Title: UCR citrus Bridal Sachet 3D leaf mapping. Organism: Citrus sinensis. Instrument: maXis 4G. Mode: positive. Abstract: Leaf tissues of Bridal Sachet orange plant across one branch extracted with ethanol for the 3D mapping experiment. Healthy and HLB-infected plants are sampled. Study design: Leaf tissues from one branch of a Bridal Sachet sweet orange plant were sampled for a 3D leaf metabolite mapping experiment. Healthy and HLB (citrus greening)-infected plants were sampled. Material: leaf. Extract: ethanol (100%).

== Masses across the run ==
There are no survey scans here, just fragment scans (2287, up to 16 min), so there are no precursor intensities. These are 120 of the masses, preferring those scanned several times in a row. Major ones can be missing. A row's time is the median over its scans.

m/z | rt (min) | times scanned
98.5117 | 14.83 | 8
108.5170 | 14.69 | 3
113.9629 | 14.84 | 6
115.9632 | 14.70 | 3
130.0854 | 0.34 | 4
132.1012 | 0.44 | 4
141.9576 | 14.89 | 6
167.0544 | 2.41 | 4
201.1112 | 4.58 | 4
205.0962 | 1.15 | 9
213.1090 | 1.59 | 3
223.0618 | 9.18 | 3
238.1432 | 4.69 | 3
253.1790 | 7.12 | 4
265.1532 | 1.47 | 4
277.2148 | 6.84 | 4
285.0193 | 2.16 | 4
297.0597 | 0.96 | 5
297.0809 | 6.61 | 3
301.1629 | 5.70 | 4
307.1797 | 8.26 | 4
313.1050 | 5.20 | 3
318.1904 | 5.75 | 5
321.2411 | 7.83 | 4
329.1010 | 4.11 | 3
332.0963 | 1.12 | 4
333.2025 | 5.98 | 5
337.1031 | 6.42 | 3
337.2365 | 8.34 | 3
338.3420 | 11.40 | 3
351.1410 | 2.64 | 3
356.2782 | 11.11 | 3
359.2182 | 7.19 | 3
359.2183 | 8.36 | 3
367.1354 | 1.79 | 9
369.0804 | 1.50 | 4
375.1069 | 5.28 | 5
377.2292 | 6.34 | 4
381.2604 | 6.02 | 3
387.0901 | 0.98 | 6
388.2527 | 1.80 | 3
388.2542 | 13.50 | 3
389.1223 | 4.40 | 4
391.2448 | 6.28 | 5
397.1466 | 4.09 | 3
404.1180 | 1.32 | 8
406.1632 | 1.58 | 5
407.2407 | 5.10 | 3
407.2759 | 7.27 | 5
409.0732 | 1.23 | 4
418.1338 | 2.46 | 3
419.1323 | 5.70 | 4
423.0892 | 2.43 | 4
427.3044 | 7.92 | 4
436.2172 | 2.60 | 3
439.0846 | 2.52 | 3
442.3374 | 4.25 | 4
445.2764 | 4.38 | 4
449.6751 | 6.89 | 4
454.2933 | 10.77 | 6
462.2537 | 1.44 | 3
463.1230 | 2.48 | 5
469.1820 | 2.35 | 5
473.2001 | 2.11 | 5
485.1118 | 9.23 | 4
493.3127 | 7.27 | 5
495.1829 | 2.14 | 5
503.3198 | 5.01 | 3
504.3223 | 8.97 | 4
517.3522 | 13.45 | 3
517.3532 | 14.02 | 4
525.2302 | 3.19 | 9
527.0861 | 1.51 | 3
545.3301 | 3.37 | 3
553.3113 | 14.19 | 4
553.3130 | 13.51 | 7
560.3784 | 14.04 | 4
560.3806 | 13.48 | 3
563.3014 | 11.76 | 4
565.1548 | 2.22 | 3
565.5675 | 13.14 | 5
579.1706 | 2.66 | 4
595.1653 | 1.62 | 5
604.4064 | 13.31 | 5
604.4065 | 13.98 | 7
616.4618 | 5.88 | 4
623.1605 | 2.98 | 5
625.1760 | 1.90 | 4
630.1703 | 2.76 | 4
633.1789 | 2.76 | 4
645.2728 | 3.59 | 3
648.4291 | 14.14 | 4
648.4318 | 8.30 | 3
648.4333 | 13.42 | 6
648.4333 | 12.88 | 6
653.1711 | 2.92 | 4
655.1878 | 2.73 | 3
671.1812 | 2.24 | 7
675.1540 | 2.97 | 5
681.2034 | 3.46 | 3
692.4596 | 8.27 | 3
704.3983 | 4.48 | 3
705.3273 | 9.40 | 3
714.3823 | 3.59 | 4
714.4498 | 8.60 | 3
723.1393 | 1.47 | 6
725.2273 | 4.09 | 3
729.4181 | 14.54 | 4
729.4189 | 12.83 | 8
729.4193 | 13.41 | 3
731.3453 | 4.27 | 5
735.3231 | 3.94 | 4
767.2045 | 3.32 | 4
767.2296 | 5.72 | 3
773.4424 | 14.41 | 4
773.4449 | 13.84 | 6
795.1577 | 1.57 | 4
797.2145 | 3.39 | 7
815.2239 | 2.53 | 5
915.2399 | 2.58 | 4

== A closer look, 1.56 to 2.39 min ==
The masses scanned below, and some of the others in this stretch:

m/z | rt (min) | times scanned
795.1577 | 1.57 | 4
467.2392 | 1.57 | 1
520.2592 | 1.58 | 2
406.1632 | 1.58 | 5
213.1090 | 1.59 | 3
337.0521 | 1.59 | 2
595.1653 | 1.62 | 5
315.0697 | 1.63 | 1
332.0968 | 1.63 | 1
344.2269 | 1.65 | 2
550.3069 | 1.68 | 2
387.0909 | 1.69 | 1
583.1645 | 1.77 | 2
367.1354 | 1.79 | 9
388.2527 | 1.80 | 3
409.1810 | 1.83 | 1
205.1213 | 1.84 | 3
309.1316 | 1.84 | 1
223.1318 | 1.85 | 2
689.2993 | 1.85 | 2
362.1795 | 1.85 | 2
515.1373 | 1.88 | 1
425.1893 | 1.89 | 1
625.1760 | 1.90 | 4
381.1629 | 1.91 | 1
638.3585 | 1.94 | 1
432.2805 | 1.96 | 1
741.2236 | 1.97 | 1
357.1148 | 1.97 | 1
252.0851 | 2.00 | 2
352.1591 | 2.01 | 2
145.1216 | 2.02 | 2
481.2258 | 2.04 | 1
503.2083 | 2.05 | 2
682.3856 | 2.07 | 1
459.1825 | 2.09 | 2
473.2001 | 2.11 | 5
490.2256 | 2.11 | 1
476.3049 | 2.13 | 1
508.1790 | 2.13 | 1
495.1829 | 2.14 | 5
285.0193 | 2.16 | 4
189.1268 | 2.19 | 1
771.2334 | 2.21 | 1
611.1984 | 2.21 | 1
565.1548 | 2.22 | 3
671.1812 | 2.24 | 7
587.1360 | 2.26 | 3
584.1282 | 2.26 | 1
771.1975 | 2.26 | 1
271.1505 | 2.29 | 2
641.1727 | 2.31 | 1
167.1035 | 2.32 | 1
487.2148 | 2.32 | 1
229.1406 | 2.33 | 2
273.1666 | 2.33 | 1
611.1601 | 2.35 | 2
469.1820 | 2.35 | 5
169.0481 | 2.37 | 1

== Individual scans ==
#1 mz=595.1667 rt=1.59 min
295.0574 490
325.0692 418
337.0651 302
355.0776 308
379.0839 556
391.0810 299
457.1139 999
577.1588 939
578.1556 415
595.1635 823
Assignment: Composition C27H31O15+; not identified further.
Peaks:
- 295.0574 C17H11O5+
- 325.0692 C18H13O6+
- 355.0776 C19H15O7+
- 379.0839 C14H19O12+
- 595.1635 precursor

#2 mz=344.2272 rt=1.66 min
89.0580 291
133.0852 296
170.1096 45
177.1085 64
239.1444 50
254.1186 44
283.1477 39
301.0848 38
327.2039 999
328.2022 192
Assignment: Composition C14H34NO8+; not identified further. This scan alone may not settle the call.

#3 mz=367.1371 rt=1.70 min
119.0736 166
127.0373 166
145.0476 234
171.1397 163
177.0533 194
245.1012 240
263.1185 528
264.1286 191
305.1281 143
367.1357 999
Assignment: Ion formula probably C16H24NaO8+. This scan alone may not settle the call.

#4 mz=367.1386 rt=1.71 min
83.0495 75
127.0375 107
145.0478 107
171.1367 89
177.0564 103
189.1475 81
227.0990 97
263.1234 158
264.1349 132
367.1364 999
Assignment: Ion formula probably C16H24NaO8+. This scan alone may not settle the call.
Peaks:
- 83.0495 C5H7O+
- 171.1367 C10H19O2+
- 189.1475 C10H21O3+
- 263.1234 C13H20NaO4+
- 367.1364 precursor

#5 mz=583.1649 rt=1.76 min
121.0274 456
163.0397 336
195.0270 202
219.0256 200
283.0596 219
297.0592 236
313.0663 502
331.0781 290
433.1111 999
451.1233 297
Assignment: Ion formula probably C26H31O15+.
Peaks:
- 121.0274 C7H5O2+
- 163.0397 C9H7O3+
- 195.0270 C9H7O5+
- 283.0596 C16H11O5+
- 297.0592 C13H13O8+
- 331.0781 C17H15O7+
- 433.1111 C21H21O10+
- 451.1233 C21H23O11+

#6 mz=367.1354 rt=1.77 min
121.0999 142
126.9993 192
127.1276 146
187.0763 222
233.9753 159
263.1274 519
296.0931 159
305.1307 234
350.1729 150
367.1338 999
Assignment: Composition C16H24NaO8+; not identified further. This scan alone may not settle the call. Much of the strong signal is not assigned to this ion.

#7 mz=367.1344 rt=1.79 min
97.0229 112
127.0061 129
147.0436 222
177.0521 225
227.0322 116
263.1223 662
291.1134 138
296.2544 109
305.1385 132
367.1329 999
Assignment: Composition C16H24NaO8+; not identified further. This scan alone may not settle the call.

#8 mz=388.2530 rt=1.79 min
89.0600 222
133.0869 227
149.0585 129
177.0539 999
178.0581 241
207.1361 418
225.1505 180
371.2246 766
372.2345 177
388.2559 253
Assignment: Ion formula probably C16H38NO9+. Another ion of the same compound would help confirm this.
Peaks:
- 89.0600 C4H9O2+
- 133.0869 C6H13O3+
- 149.0585 C9H9O2+
- 177.0539 C10H9O3+
- 207.1361 C13H19O2+
- 371.2246 C16H35O9+ loss of NH3
- 388.2559 precursor

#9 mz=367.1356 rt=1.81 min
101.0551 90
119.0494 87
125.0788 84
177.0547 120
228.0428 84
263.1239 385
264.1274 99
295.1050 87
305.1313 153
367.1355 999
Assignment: Ion formula probably C16H24NaO8+. This scan alone may not settle the call.

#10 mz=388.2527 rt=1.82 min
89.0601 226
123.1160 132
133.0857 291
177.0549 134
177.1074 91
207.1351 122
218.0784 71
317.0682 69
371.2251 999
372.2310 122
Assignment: Likely Octaethylene glycol, OCCOCCOCCOCCOCCOCCOCCOCCO (C16H34O9, [M+NH4]+). This scan alone may not settle the call.
Peaks:
- 89.0601 C4H9O2+ (*CCOCCO)
- 123.1160 C9H15+
- 133.0857 C6H13O3+ (*CCOCCOCCO)
- 177.0549 C10H9O3+
- 371.2251 C16H35O9+ loss of NH3
Chance of each structure for C16H34O9 [M+NH4]+:
- Octaethylene glycol, OCCOCCOCCOCCOCCOCCOCCOCCO 0.85
- other 0.15

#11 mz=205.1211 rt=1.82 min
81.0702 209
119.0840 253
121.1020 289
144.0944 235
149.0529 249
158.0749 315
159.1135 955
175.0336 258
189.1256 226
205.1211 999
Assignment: Composition C13H17O2+; not identified further. This scan alone may not settle the call.

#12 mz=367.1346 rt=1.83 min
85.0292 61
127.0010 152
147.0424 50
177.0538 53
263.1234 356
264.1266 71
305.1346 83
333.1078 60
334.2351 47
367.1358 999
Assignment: Ion formula probably C16H24NaO8+. This scan alone may not settle the call.
Peaks:
- 85.0292 C4H5O2+
- 177.0538 C10H9O3+
- 263.1234 C13H20NaO4+
- 305.1346 C15H22NaO5+ loss of CH2O3
- 367.1358 precursor

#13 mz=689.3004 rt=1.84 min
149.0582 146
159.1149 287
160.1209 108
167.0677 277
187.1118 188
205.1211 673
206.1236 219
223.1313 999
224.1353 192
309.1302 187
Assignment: Ion formula probably C32H49O16+.
Peaks:
- 149.0582 C9H9O2+
- 159.1149 C12H15+
- 187.1118 C13H15O+
- 205.1211 C13H17O2+
- 223.1313 C13H19O3+
- 309.1302 C16H21O6+

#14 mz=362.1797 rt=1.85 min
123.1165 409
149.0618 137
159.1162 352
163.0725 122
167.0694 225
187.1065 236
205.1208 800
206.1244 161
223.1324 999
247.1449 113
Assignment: Likely formula C16H24O8 ([M+NH4]+, ion C16H28NO8+).
Peaks:
- 123.1165 C9H15+
- 159.1162 C12H15+
- 167.0694 C9H11O3+
- 205.1208 C13H17O2+
- 223.1324 C13H19O3+

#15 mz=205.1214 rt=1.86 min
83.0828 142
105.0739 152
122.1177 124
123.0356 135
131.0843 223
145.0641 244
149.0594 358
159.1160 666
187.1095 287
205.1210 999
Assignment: Likely formula C13H16O2 ([M+H]+, ion C13H17O2+).
Peaks:
- 131.0843 C10H11+ loss of C3H6O2
- 145.0641 C10H9O+ loss of C3H8O
- 149.0594 C9H9O2+ loss of C4H8
- 159.1160 C12H15+ loss of CH2O2
- 187.1095 C13H15O+ loss of H2O
- 205.1210 precursor

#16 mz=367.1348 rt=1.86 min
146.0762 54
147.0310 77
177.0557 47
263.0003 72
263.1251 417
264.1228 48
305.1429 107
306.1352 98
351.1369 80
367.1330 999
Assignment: Comes out with scan 14, and the two masses fit one molecule, C16H24O8, as [M+NH4]+ there and [M+Na]+ here. So this ion is probably C16H24NaO8+.

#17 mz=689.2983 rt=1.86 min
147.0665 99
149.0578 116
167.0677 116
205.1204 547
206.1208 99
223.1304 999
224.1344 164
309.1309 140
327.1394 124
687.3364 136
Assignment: Elutes with scan 14, and the two masses fit one molecule, C16H24O8, as [M+NH4]+ there and [2M+H]+ here. The ion is then C32H49O16+.
Peaks:
- 149.0578 C9H9O2+
- 205.1204 C13H17O2+
- 223.1304 C13H19O3+
- 309.1309 C16H21O6+
- 327.1394 C23H19O2+

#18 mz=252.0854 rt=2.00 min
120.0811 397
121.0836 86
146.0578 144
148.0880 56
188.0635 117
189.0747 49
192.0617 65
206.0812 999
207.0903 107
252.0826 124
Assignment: Tentatively n-carboxyacetyl-d-phenylalanine, O=C(O)CC(=O)NC(Cc1ccccc1)C(=O)O (C12H13NO5, [M+H]+).
Peaks:
- 120.0811 C8H10N+
- 206.0812 C11H12NO3+ loss of CH2O2
Chance of each structure for C12H13NO5 [M+H]+:
- n-carboxyacetyl-d-phenylalanine, O=C(O)CC(=O)NC(Cc1ccccc1)C(=O)O 0.58
- other 0.42

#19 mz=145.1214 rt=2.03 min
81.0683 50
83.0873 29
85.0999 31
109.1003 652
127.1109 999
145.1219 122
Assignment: Likely formula C8H16O2 ([M+H]+, ion C8H17O2+). This scan alone may not settle the call.
Peaks:
- 81.0683 C6H9+
- 109.1003 C8H13+ loss of 2 H2O
- 127.1109 C8H15O+ loss of H2O
- 145.1219 precursor

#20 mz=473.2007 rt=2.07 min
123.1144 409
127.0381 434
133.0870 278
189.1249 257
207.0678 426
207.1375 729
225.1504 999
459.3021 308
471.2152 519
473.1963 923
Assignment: Ion formula probably C22H33O11+. This scan alone may not settle the call.

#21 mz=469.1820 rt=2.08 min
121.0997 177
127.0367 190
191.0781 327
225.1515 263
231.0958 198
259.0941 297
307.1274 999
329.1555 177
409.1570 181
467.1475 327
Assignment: Neutral losses: C2H4O2 to 409.1570, C6H10O5 to 307.1274. No confident formula. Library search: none.

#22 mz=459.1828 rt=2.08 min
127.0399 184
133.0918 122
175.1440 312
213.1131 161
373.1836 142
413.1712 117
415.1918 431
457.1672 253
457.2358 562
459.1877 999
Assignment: Neutral losses: CO2 to 415.1918, C3H2O3 to 373.1836. No confident formula. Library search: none.

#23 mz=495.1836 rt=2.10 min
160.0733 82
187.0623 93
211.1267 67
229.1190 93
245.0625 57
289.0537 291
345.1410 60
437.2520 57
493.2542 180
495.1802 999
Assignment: Ion formula probably C22H32NaO11+.
Peaks:
- 229.1190 C13H18NaO2+
- 345.1410 C12H25O11+
- 495.1802 precursor

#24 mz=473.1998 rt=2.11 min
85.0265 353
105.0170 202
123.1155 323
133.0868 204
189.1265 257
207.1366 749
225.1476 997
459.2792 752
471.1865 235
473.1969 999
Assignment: Ion formula probably C22H33O11+.
Peaks:
- 85.0265 C4H5O2+
- 105.0170 C3H5O4+
- 123.1155 C9H15+
- 133.0868 C6H13O3+
- 189.1265 C13H17O+
- 207.1366 C13H19O2+
- 225.1476 C13H21O3+
- 473.1969 precursor

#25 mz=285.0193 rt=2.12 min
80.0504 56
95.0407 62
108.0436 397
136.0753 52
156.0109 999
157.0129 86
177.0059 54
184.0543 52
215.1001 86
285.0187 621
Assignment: Tentatively Sulfachloropyridazine, Nc1ccc(S(=O)(=O)Nc2ccc(Cl)nn2)cc1 (C10H9ClN4O2S, [M+H]+). Class: Benzene and substituted derivatives.
Peaks:
- 80.0504 C5H6N+
- 108.0436 C6H6NO+
- 136.0753 C8H10NO+
- 156.0109 C6H6NO2S+
- 184.0543 C7H10N3OS+
- 285.0187 precursor
Chance of each structure for C10H9ClN4O2S [M+H]+:
- Sulfachloropyridazine, Nc1ccc(S(=O)(=O)Nc2ccc(Cl)nn2)cc1 0.57
- Sulfaclozine, Nc1ccc(S(=O)(=O)Nc2cncc(Cl)n2)cc1 0.29
- sulfachlorpyrazine, Nc1ccc(S(=O)(=O)Nc2cnc(Cl)cn2)cc1 0.03
- other 0.11

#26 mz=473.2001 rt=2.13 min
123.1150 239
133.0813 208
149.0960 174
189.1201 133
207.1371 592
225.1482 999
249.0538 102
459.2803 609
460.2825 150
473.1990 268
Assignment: Ion formula probably C22H33O11+.
Peaks:
- 123.1150 C9H15+
- 149.0960 C10H13O+
- 207.1371 C13H19O2+
- 225.1482 C13H21O3+
- 249.0538 C16H9O3+
- 473.1990 precursor

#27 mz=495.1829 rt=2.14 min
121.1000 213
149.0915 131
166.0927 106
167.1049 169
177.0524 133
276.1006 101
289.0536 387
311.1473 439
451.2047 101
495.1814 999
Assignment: Ion formula probably C24H31O11+. This scan alone may not settle the call.
Peaks:
- 121.1000 C9H13+
- 167.1049 C10H15O2+
- 177.0524 C10H9O3+
- 289.0536 C11H13O9+
- 311.1473 C16H23O6+
- 495.1814 precursor

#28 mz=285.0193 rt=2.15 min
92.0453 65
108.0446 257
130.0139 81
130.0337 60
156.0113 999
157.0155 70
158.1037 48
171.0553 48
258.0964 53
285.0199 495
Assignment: Tentatively Sulfaclozine, Nc1ccc(S(=O)(=O)Nc2cncc(Cl)n2)cc1 (C10H9ClN4O2S, [M+H]+).
Peaks:
- 108.0446 C6H6NO+
- 156.0113 C6H6NO2S+
- 171.0553 C10H7N2O+
- 285.0199 precursor
Chance of each structure for C10H9ClN4O2S [M+H]+:
- Sulfaclozine, Nc1ccc(S(=O)(=O)Nc2cncc(Cl)n2)cc1 0.57
- Sulfachloropyridazine, Nc1ccc(S(=O)(=O)Nc2ccc(Cl)nn2)cc1 0.34
- sulfachlorpyrazine, Nc1ccc(S(=O)(=O)Nc2cnc(Cl)cn2)cc1 0.04
- other 0.05

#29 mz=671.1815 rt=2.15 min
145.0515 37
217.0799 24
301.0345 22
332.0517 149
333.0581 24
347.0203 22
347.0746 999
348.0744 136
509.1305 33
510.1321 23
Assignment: Likely formula C29H34O18 ([M+H]+, ion C29H35O18+).
Peaks:
- 347.0746 C17H15O8+
Chance of each structure for C29H34O18 [M+H]+:
- COc1cc(-c2oc3cc(O)c(OC)c(O)c3c(=O)c2OC2OC(COC3OC(CO)C(O)C(O)C3O)C(O)C(O)C2O)ccc1O 0.08
- Limocitrin 3-O-sophoroside, COc1cc(-c2oc3c(OC)c(O)cc(O)c3c(=O)c2OC2OC(CO)C(O)C(O)C2OC2OC(CO)C(O)C(O)C2O)ccc1O 0.03
- COc1cc(-c2oc3c(OC)c(O)cc(O)c3c(=O)c2OC2OC(COC3OC(CO)C(O)C(O)C3O)C(O)C(O)C2O)ccc1O (in silico) 0.03
- other 0.86

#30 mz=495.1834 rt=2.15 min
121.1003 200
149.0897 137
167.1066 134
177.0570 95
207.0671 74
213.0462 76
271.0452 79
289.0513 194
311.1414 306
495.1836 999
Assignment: Ion formula probably C24H31O11+. This scan alone may not settle the call.
Peaks:
- 121.1003 C9H13+
- 167.1066 C10H15O2+
- 271.0452 C11H11O8+
- 311.1414 C23H19O+
- 495.1836 precursor

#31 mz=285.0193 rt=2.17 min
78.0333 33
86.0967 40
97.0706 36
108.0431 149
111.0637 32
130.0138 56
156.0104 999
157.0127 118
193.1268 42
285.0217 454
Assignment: Tentatively Sulfachloropyridazine, Nc1ccc(S(=O)(=O)Nc2ccc(Cl)nn2)cc1 (C10H9ClN4O2S, [M+H]+). Class: Benzene and substituted derivatives. This scan alone may not settle the call.
Peaks:
- 108.0431 C6H6NO+
- 156.0104 C6H6NO2S+
- 285.0217 precursor
Chance of each structure for C10H9ClN4O2S [M+H]+:
- Sulfachloropyridazine, Nc1ccc(S(=O)(=O)Nc2ccc(Cl)nn2)cc1 0.53
- Sulfaclozine, Nc1ccc(S(=O)(=O)Nc2cncc(Cl)n2)cc1 0.32
- other 0.15

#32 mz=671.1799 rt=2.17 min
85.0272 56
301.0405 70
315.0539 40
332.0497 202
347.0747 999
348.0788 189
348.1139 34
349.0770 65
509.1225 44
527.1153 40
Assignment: Likely formula C29H34O18 ([M+H]+, ion C29H35O18+).
Peaks:
- 85.0272 C4H5O2+
- 301.0405 C8H13O12+
- 347.0747 C17H15O8+
- 509.1225 C23H25O13+
- 527.1153 C26H23O12+
Chance of each structure for C29H34O18 [M+H]+:
- COc1cc(-c2oc3cc(O)c(OC)c(O)c3c(=O)c2OC2OC(COC3OC(CO)C(O)C(O)C3O)C(O)C(O)C2O)ccc1O 0.08
- Limocitrin 3-O-sophoroside, COc1cc(-c2oc3c(OC)c(O)cc(O)c3c(=O)c2OC2OC(CO)C(O)C(O)C2OC2OC(CO)C(O)C(O)C2O)ccc1O 0.03
- COc1cc(-c2oc3c(OC)c(O)cc(O)c3c(=O)c2OC2OC(COC3OC(CO)C(O)C(O)C3O)C(O)C(O)C2O)ccc1O (in silico) 0.03
- other 0.86

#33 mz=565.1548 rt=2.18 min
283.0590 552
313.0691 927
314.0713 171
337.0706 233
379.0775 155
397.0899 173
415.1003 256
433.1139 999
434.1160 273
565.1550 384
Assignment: Likely formula C26H28O14 ([M+H]+, ion C26H29O14+). Class: Flavonoids.
Peaks:
- 283.0590 C16H11O5+
- 313.0691 C17H13O6+
- 337.0706 C19H13O6+
- 397.0899 C21H17O8+
- 415.1003 C21H19O9+
- 433.1139 C21H21O10+
- 565.1550 precursor
Chance of each structure for C26H28O14 [M+H]+:
- Isovitexin 2''-O-arabinoside, O=c1cc(-c2ccc(O)cc2)oc2cc(O)c(C3OC(CO)C(O)C(O)C3OC3OCC(O)C(O)C3O)c(O)c12 0.10
- O=c1cc(-c2ccc(O)cc2)oc2c(C3OC(CO)C(O)C(O)C3OC3OCC(O)C(O)C3O)c(O)cc(O)c12 0.06
- O=c1cc(-c2ccc(O)cc2)oc2c(C3OC(CO)C(O)C(O)C3OC3OC(CO)C(O)C3O)c(O)cc(O)c12 0.04
- other 0.80

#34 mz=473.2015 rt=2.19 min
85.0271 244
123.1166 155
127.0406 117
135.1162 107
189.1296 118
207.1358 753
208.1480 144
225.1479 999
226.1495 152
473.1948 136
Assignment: Likely formula C22H32O11 ([M+H]+, ion C22H33O11+).
Peaks:
- 85.0271 C4H5O2+
- 123.1166 C9H15+
- 135.1162 C10H15+
- 207.1358 C13H19O2+
- 225.1479 C13H21O3+
- 473.1948 precursor

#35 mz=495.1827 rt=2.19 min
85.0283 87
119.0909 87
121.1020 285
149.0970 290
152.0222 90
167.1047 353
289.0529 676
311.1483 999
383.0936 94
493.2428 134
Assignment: Elutes with scan 34, and together they fit one molecule, C22H32O11, as [M+H]+ there and [M+Na]+ here. Without that clue: By mass alone: 121.1020 C9H13+, 85.0283 C4H5O2+. No confident formula. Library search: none.

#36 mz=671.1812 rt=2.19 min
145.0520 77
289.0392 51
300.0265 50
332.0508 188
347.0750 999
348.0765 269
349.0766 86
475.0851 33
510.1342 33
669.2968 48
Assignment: Likely formula C29H34O18 ([M+H]+, ion C29H35O18+). Class: Flavonoids.
Peaks:
- 289.0392 C7H13O12+
- 347.0750 C17H15O8+
Chance of each structure for C29H34O18 [M+H]+:
- COc1cc(-c2oc3cc(O)c(OC)c(O)c3c(=O)c2OC2OC(COC3OC(CO)C(O)C(O)C3O)C(O)C(O)C2O)ccc1O 0.08
- Limocitrin 3-O-sophoroside, COc1cc(-c2oc3c(OC)c(O)cc(O)c3c(=O)c2OC2OC(CO)C(O)C(O)C2OC2OC(CO)C(O)C(O)C2O)ccc1O 0.03
- COc1cc(-c2oc3c(OC)c(O)cc(O)c3c(=O)c2OC2OC(COC3OC(CO)C(O)C(O)C3O)C(O)C(O)C2O)ccc1O (in silico) 0.03
- other 0.86

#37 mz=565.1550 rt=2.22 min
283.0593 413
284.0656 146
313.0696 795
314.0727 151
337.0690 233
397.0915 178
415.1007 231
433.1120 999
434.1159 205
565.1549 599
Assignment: Likely formula C26H28O14 ([M+H]+, ion C26H29O14+).
Peaks:
- 283.0593 C16H11O5+
- 313.0696 C17H13O6+
- 337.0690 C19H13O6+
- 397.0915 C21H17O8+
- 415.1007 C21H19O9+
- 433.1120 C21H21O10+
- 565.1549 precursor
Chance of each structure for C26H28O14 [M+H]+:
- Isovitexin 2''-O-arabinoside, O=c1cc(-c2ccc(O)cc2)oc2cc(O)c(C3OC(CO)C(O)C(O)C3OC3OCC(O)C(O)C3O)c(O)c12 0.10
- O=c1cc(-c2ccc(O)cc2)oc2c(C3OC(CO)C(O)C(O)C3OC3OCC(O)C(O)C3O)c(O)cc(O)c12 0.06
- O=c1cc(-c2ccc(O)cc2)oc2c(C3OC(CO)C(O)C(O)C3OC3OC(CO)C(O)C3O)c(O)cc(O)c12 0.04
- other 0.80

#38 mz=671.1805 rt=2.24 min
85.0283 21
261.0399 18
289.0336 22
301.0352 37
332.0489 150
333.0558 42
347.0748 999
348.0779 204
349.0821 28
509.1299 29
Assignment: Likely formula C29H34O18 ([M+H]+, ion C29H35O18+).
Peaks:
- 347.0748 C17H15O8+
Chance of each structure for C29H34O18 [M+H]+:
- COc1cc(-c2oc3cc(O)c(OC)c(O)c3c(=O)c2OC2OC(COC3OC(CO)C(O)C(O)C3O)C(O)C(O)C2O)ccc1O 0.08
- Limocitrin 3-O-sophoroside, COc1cc(-c2oc3c(OC)c(O)cc(O)c3c(=O)c2OC2OC(CO)C(O)C(O)C2OC2OC(CO)C(O)C(O)C2O)ccc1O 0.03
- COc1cc(-c2oc3c(OC)c(O)cc(O)c3c(=O)c2OC2OC(COC3OC(CO)C(O)C(O)C3O)C(O)C(O)C2O)ccc1O (in silico) 0.03
- other 0.86

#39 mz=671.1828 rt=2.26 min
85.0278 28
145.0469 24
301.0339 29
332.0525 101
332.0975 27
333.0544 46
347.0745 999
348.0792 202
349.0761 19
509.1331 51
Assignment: Likely formula C29H34O18 ([M+H]+, ion C29H35O18+).
Peaks:
- 347.0745 C17H15O8+
Chance of each structure for C29H34O18 [M+H]+:
- COc1cc(-c2oc3cc(O)c(OC)c(O)c3c(=O)c2OC2OC(COC3OC(CO)C(O)C(O)C3O)C(O)C(O)C2O)ccc1O 0.08
- Limocitrin 3-O-sophoroside, COc1cc(-c2oc3c(OC)c(O)cc(O)c3c(=O)c2OC2OC(CO)C(O)C(O)C2OC2OC(CO)C(O)C(O)C2O)ccc1O 0.03
- COc1cc(-c2oc3c(OC)c(O)cc(O)c3c(=O)c2OC2OC(COC3OC(CO)C(O)C(O)C3O)C(O)C(O)C2O)ccc1O (in silico) 0.03
- other 0.86

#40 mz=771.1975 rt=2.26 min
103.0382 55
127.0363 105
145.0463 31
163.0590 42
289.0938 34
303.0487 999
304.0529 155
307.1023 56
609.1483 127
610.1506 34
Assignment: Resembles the [M+H]+ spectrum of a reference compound (CC1OC(OCC2OC(Oc3c(-c4ccc(O)c(O)c4)oc4cc(OC5OC(CO)C(O)C(O)C5O)cc(O)c4c3=O)C(O)C(O)C2O)C(O)C(O)C1O, m/z 773.2135); the precursor differs by -H2. Ion C33H39O21+, neutral C33H38O21. Treat the relationship as a lead only.
Peaks:
- 303.0487 C15H11O7+
- 307.1023 C12H19O9+

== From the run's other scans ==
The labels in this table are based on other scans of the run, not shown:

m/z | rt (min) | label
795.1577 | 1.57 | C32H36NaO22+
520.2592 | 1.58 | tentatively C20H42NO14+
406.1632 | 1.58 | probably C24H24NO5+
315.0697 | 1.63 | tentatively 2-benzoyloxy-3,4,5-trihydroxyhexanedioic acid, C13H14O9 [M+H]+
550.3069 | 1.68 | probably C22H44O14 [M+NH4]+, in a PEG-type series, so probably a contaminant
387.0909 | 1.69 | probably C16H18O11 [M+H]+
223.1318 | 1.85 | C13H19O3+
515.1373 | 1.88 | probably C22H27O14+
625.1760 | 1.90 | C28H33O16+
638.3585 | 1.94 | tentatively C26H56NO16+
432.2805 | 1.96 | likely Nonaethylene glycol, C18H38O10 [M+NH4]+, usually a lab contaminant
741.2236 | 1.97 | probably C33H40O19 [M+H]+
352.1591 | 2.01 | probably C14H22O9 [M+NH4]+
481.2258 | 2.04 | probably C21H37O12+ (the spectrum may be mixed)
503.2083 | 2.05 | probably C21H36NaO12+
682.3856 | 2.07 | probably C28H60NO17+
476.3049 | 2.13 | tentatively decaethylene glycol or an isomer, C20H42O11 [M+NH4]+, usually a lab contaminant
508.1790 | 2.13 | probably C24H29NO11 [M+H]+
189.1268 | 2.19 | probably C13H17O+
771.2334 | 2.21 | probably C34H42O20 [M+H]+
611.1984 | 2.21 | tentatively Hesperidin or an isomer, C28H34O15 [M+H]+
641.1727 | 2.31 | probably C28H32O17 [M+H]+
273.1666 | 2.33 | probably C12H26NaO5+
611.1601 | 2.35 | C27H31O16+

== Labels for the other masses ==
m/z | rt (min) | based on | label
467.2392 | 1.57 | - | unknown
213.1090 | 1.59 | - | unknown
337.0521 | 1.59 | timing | probably [M+Na]+ of the molecule that gives 315.0697 (C13H14O9)
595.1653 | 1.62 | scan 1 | C27H31O15+
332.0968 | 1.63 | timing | probably [M+NH4]+ of the molecule that gives 315.0697 (C13H14O9)
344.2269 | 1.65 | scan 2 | probably C14H34NO8+
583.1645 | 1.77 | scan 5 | tentatively C26H31O15+
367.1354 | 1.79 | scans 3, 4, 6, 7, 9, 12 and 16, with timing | probably [M+Na]+ of the molecule that gives 362.1795 (C16H24O8)
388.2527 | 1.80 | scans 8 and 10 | likely Octaethylene glycol, C16H34O9 [M+NH4]+, usually a lab contaminant
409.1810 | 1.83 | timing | probably [M+K]+ of the molecule that gives 388.2527 (likely Octaethylene glycol), usually a lab contaminant
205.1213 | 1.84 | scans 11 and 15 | probably C13H16O2 [M+H]+
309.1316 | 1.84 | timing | probably [M+H-2H2O]+ of the molecule that gives 362.1795 (C16H24O8)
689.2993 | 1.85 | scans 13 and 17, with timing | probably [2M+H]+ of the molecule that gives 362.1795 (C16H24O8)
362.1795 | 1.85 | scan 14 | probably C16H24O8 [M+NH4]+
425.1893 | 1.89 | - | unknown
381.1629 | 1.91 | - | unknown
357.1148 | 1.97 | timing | probably [M+Na]+ of the molecule that gives 352.1591 (C14H22O9)
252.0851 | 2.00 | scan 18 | tentatively n-carboxyacetyl-d-phenylalanine, C12H13NO5 [M+H]+
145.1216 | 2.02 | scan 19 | probably C8H16O2 [M+H]+
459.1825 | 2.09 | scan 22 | unknown
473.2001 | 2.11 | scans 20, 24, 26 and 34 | probably C22H32O11 [M+H]+
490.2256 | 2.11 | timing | probably [M+NH4]+ of the molecule that gives 473.2001 (C22H32O11)
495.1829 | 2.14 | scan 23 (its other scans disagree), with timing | probably [M+Na]+ of the molecule that gives 473.2001 (C22H32O11)
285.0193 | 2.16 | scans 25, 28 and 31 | tentatively Sulfachloropyridazine, C10H9ClN4O2S [M+H]+, often an added standard
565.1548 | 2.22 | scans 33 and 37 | probably C26H28O14 [M+H]+
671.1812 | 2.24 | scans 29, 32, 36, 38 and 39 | probably C29H34O18 [M+H]+
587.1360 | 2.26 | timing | probably [M+Na]+ of the molecule that gives 565.1548 (C26H28O14)
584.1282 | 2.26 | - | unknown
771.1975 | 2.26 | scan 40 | probably C33H38O21 [M+H]+
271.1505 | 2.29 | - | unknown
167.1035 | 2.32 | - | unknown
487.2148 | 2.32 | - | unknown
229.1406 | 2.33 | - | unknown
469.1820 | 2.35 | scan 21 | unknown
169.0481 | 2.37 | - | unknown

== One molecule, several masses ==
- At 1.63 min, 3 masses probably come from one molecule, tentatively 2-benzoyloxy-3,4,5-trihydroxyhexanedioic acid (C13H14O9): 315.0697 [M+H]+, 337.0521 [M+Na]+ and 332.0968 [M+NH4]+.
- At 1.80 min, 2 masses probably come from one molecule, likely Octaethylene glycol (C16H34O9), usually a lab contaminant: 388.2527 [M+NH4]+ and 409.1810 [M+K]+.
- At 1.85 min, 4 masses probably come from one molecule, C16H24O8: 362.1795 [M+NH4]+, 367.1354 [M+Na]+, 309.1316 [M+H-2H2O]+ and 689.2993 [2M+H]+.
- At 2.01 min, 2 masses probably come from one molecule, C14H22O9: 352.1591 [M+NH4]+ and 357.1148 [M+Na]+.
- At 2.11 min, 3 masses probably come from one molecule, C22H32O11: 473.2001 [M+H]+, 495.1829 [M+Na]+ and 490.2256 [M+NH4]+.
- At 2.22 min, 2 masses probably come from one molecule, C26H28O14: 565.1548 [M+H]+ and 587.1360 [M+Na]+.